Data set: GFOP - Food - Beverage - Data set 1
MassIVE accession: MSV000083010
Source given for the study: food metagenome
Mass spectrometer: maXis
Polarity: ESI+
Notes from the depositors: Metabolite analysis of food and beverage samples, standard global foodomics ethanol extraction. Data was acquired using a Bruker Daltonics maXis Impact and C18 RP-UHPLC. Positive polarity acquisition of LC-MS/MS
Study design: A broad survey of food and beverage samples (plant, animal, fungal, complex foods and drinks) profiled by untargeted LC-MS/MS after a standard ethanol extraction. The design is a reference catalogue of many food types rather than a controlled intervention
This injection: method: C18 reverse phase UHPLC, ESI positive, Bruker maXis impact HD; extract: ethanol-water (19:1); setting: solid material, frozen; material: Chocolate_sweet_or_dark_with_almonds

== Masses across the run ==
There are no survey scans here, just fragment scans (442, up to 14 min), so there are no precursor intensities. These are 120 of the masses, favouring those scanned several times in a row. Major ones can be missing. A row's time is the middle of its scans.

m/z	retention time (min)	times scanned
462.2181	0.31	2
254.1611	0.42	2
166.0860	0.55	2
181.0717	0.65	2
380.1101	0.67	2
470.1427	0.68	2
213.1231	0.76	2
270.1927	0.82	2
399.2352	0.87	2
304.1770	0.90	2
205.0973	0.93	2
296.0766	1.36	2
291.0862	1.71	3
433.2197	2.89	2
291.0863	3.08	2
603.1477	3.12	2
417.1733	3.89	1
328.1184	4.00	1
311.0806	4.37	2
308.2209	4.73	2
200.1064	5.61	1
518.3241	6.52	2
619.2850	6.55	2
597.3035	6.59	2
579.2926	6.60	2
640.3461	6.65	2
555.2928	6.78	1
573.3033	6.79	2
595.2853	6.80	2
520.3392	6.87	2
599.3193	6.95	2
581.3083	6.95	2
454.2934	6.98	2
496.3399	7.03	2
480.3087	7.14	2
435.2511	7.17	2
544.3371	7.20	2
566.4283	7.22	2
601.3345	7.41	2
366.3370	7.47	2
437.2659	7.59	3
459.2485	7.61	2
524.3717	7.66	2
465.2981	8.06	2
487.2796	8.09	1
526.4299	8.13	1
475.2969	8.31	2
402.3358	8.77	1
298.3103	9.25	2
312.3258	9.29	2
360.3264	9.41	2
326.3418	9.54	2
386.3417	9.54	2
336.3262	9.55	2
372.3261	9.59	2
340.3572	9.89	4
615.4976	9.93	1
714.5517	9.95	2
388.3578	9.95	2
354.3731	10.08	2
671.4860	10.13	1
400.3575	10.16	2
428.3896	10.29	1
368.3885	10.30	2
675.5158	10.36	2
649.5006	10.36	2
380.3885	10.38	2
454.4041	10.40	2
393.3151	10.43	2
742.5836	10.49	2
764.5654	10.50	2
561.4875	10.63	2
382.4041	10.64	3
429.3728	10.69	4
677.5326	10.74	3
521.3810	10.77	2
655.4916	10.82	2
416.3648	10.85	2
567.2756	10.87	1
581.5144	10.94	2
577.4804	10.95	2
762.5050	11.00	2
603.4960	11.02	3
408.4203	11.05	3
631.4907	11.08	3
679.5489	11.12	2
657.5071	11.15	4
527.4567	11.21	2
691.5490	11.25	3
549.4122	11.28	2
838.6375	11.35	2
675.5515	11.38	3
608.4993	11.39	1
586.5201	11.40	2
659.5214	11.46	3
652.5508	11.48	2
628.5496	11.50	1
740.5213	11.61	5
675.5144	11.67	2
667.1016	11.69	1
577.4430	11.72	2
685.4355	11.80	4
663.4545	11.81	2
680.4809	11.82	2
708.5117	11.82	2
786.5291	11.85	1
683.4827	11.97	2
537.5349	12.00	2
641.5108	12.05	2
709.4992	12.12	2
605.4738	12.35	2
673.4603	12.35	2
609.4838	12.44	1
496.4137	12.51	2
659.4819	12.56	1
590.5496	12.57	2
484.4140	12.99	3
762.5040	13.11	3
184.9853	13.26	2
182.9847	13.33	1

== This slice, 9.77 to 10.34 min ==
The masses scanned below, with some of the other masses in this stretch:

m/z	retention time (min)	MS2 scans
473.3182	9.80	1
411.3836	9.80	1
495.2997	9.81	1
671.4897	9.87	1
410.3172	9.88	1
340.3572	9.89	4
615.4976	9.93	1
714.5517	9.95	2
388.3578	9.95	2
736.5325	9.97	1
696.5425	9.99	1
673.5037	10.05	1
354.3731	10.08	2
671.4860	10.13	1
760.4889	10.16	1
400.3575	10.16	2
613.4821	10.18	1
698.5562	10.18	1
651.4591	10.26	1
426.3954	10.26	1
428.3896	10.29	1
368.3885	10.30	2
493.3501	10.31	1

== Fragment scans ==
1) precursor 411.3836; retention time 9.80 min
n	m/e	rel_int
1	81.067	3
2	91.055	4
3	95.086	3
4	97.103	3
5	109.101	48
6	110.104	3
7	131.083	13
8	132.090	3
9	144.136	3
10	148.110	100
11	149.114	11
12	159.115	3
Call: Best ion formula, uncertain: C26H51O3+. This scan alone may not settle the call.

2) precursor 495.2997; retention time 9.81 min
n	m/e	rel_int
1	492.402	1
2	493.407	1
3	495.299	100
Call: Best ion formula, uncertain: C33H39N2O2+. This scan alone may not settle the call.

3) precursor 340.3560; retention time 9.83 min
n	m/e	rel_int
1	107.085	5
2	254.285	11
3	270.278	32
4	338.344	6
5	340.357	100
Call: Best ion formula, uncertain: C22H46NO+. This scan alone may not settle the call.
Annotated peaks:
- 340.357 C22H46NO+ (precursor)
- 270.278 C17H36NO+
- 107.085 C8H11+

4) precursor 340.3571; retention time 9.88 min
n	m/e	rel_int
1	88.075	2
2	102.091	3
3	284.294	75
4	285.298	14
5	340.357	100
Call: Tentatively N-butyloctadecanamide, CCCCCCCCCCCCCCCCCC(=O)NCCCC or a related isomer (C22H45NO, [M+H]+).
Chance of each structure for C22H45NO [M+H]+:
- N-butyloctadecanamide, CCCCCCCCCCCCCCCCCC(=O)NCCCC 13%
- other 87%
Annotated peaks:
- 340.357 C22H46NO+ (precursor)
- 284.294 C18H38NO+

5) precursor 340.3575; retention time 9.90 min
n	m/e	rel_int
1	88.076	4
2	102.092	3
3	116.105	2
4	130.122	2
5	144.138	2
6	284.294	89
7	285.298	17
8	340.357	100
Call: Tentatively N-butyloctadecanamide, CCCCCCCCCCCCCCCCCC(=O)NCCCC or a related isomer (C22H45NO, [M+H]+).
Chance of each structure for C22H45NO [M+H]+:
- N-butyloctadecanamide, CCCCCCCCCCCCCCCCCC(=O)NCCCC 13%
- other 87%
Annotated peaks:
- 340.357 C22H46NO+ (precursor)
- 284.294 C18H38NO+
- 88.076 C4H10NO+

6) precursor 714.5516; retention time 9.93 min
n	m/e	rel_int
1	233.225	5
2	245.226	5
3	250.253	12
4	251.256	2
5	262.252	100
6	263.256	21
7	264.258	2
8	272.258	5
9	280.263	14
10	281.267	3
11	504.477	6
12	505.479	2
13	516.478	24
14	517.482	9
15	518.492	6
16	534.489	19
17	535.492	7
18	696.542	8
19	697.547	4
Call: Tentatively the lipid HexCer 34:2;O3 (C40H75NO9, [M+H]+).
Annotated peaks:
- 518.492 C34H64NO2+
- 516.478 C34H62NO2+
- 504.477 C33H62NO2+
- 280.263 C18H34NO+
- 272.258 C16H34NO2+
- 262.252 C18H32N+
- 250.253 C17H32N+
- 245.226 C18H29+
- 233.225 C17H29+

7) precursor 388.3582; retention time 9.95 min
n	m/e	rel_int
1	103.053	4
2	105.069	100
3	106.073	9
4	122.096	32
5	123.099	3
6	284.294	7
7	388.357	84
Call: Tentatively N-(2-phenylethyl)octadecanamide, CCCCCCCCCCCCCCCCCC(=O)NCCc1ccccc1 or a related isomer (C26H45NO, [M+H]+). The candidate was generated in silico.
Annotated peaks:
- 388.357 C26H46NO+ (precursor)
- 284.294 C18H38NO+
- 122.096 C8H12N+
- 105.069 C8H9+
- 103.053 C8H7+

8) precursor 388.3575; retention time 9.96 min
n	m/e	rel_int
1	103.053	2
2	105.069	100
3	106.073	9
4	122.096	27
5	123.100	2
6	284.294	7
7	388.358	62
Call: Tentatively N-(2-phenylethyl)octadecanamide, CCCCCCCCCCCCCCCCCC(=O)NCCc1ccccc1 or a related isomer (C26H45NO, [M+H]+). The candidate was generated in silico.
Annotated peaks:
- 388.358 C26H46NO+ (precursor)
- 284.294 C18H38NO+
- 122.096 C8H12N+
- 105.069 C8H9+

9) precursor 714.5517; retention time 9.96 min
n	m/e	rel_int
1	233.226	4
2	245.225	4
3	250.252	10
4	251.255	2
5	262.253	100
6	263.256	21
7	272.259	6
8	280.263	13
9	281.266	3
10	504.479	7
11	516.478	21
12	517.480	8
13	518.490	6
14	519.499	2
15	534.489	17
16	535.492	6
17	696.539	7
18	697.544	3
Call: Tentatively the lipid HexCer 34:2;O3 (C40H75NO9, [M+H]+).
Annotated peaks:
- 696.539 C40H74NO8+
- 518.490 C34H64NO2+
- 280.263 C18H34NO+
- 262.253 C18H32N+
- 250.252 C17H32N+

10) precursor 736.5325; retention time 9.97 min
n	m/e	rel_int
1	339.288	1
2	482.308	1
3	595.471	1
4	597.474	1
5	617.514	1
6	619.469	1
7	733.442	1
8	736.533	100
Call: Appears at about the same time as scan 6, and the two masses fit one molecule, C40H75NO9, as [M+H]+ there and [M+Na]+ here. Tentatively the lipid HexCer 34:2;O3 (C40H75NO9, [M+Na]+). This ion alone may not settle the call.
Annotated peaks:
- 736.533 C40H75NNaO9+ (precursor)
- 617.514 C39H69O5+
- 597.474 C38H63NO4+•
- 595.471 C39H63O4+
- 339.288 C21H39O3+

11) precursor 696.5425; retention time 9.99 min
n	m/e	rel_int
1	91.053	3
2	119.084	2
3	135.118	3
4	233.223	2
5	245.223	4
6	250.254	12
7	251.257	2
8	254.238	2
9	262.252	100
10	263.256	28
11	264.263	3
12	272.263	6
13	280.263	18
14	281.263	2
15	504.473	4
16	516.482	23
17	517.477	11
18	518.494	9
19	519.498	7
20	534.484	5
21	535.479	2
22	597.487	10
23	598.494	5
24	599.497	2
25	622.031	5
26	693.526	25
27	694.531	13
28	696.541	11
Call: Comes out with scan 6, and together they fit one molecule, C40H75NO9, as [M+H]+ there and [M+H-H2O]+ here. Going by this scan only: Likely the lipid HexCer 34:3;O2 (C40H73NO8, [M+H]+). This scan alone may not settle the call.
Annotated peaks:
- 696.541 C40H74NO8+ (precursor)
- 597.487 C39H65O4+
- 534.484 C34H64NO3+
- 280.263 C18H34NO+
- 262.252 C18H32N+

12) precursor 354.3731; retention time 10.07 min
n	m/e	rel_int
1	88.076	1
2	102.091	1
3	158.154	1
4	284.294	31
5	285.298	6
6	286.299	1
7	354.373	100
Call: Ion C23H48NO+, likely [M+H]+ of C23H47NO; structure open. Likely class: Fatty Acyls.
Annotated peaks:
- 354.373 C23H48NO+ (precursor)
- 284.294 C18H38NO+

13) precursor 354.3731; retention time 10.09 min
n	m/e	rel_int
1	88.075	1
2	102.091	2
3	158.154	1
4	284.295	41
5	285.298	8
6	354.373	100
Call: Ion C23H48NO+, likely [M+H]+ of C23H47NO; structure open.
Annotated peaks:
- 354.373 C23H48NO+ (precursor)
- 284.295 C18H38NO+

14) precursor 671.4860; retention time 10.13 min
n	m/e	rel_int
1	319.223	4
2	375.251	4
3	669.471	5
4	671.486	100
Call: The ion is C39H68NaO7+.
Annotated peaks:
- 671.486 C39H68NaO7+ (precursor)
- 375.251 C23H35O4+
- 319.223 C18H32NaO3+

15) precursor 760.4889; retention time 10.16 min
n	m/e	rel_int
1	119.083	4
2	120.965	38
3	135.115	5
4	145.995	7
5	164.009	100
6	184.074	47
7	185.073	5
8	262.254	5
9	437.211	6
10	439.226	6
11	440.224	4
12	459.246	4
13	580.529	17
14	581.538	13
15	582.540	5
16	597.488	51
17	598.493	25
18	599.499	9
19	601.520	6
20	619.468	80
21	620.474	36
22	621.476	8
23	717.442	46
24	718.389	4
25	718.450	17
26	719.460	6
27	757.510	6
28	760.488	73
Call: The ion is C41H72NNaO8P+.
Annotated peaks:
- 760.488 C41H72NNaO8P+ (precursor)
- 718.450 C39H68NaO8P+•
- 717.442 C39H67NaO8P+
- 580.529 C36H70NO4+
- 184.074 C5H15NO4P+

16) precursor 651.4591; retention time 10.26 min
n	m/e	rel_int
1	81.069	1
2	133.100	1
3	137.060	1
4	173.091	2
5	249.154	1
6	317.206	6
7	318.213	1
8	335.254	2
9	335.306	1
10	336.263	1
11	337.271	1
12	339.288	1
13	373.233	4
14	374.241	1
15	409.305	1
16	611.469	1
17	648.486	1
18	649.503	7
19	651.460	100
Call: Best ion formula, uncertain: C39H64NaO6+. This scan alone may not settle the call.
Annotated peaks:
- 651.460 C39H64NaO6+ (precursor)
- 409.305 C26H42NaO2+
- 374.241 C21H35NaO4+•
- 373.233 C21H34NaO4+
- 339.288 C21H39O3+
- 337.271 C19H38NaO3+
- 335.254 C19H36NaO3+
- 317.206 C18H30NaO3+
- 137.060 C8H9O2+
- 133.100 C10H13+
- 81.069 C6H9+

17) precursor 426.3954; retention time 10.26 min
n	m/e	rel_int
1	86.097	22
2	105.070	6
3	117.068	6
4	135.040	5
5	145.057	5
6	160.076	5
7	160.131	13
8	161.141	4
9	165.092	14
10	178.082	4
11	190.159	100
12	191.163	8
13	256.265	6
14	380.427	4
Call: Candidate ion formulas, none certain: C26H52NO3+, score 0.63. The first would be C26H51NO3 as [M+H]+. Under C26H52NO3+: assigned product ions: 190.159 C13H20N+, 105.070 C8H9+, 86.097 C5H12N+. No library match.

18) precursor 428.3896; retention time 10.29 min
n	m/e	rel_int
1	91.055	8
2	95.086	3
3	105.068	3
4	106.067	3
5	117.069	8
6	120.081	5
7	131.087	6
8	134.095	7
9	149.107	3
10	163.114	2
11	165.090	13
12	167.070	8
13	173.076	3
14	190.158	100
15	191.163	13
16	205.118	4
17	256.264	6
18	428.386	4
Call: Candidate ion formulas, none certain: C29H50NO+, score 0.52. The first would be C29H49NO as [M+H]+. Under C29H50NO+: assigned product ions: 190.158 C13H20N+, 120.081 C8H10N+, 117.069 C9H9+. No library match.

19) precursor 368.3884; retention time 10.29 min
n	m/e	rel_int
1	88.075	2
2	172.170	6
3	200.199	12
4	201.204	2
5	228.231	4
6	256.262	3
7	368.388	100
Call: The ion is C24H50NO+.

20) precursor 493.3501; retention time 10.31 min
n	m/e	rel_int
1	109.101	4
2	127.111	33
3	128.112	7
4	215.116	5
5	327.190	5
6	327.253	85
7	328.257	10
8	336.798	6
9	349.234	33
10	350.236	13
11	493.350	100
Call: Best ion formula, uncertain: C27H50NaO6+.
Annotated peaks:
- 493.350 C27H50NaO6+ (precursor)
- 349.234 C19H34NaO4+
- 327.253 C19H35O4+
- 127.111 C8H15O+
- 109.101 C8H13+

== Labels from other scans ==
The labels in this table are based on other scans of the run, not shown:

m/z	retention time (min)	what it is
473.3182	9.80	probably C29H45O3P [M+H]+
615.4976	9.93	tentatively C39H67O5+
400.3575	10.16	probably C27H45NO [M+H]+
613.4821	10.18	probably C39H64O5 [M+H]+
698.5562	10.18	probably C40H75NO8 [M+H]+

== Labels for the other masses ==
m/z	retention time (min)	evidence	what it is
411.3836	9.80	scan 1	tentatively C26H51O3+
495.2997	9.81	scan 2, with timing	tentatively C33H39N2O2+, though it may just be [M+Na]+ of the molecule that gives 473.3182 (C29H45O3P)
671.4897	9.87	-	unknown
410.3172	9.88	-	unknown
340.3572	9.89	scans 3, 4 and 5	tentatively N-butyloctadecanamide or an isomer, C22H45NO [M+H]+
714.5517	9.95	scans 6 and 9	tentatively HexCer 34:2;O3, C40H75NO9 [M+H]+
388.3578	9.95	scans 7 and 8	tentatively N-(2-phenylethyl)octadecanamide or an isomer, C26H45NO [M+H]+
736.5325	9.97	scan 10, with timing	probably [M+Na]+ of the molecule that gives 714.5517 (tentatively HexCer 34:2;O3)
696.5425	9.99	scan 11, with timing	likely HexCer 34:3;O2, C40H73NO8 [M+H]+, though it may just be [M+H-H2O]+ of the molecule that gives 714.5517 (tentatively HexCer 34:2;O3)
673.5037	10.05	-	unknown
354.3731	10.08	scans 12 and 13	probably C23H47NO [M+H]+
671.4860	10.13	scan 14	C39H68NaO7+
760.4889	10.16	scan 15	C41H72NNaO8P+
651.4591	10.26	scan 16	tentatively C39H64NaO6+
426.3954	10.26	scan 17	unknown
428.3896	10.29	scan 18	unknown
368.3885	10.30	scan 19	probably C24H50NO+
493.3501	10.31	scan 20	tentatively C27H50NaO6+

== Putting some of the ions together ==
- At 9.95 min, 2 masses probably come from one molecule, tentatively HexCer 34:2;O3 (C40H75NO9): 714.5517 [M+H]+ and 736.5325 [M+Na]+.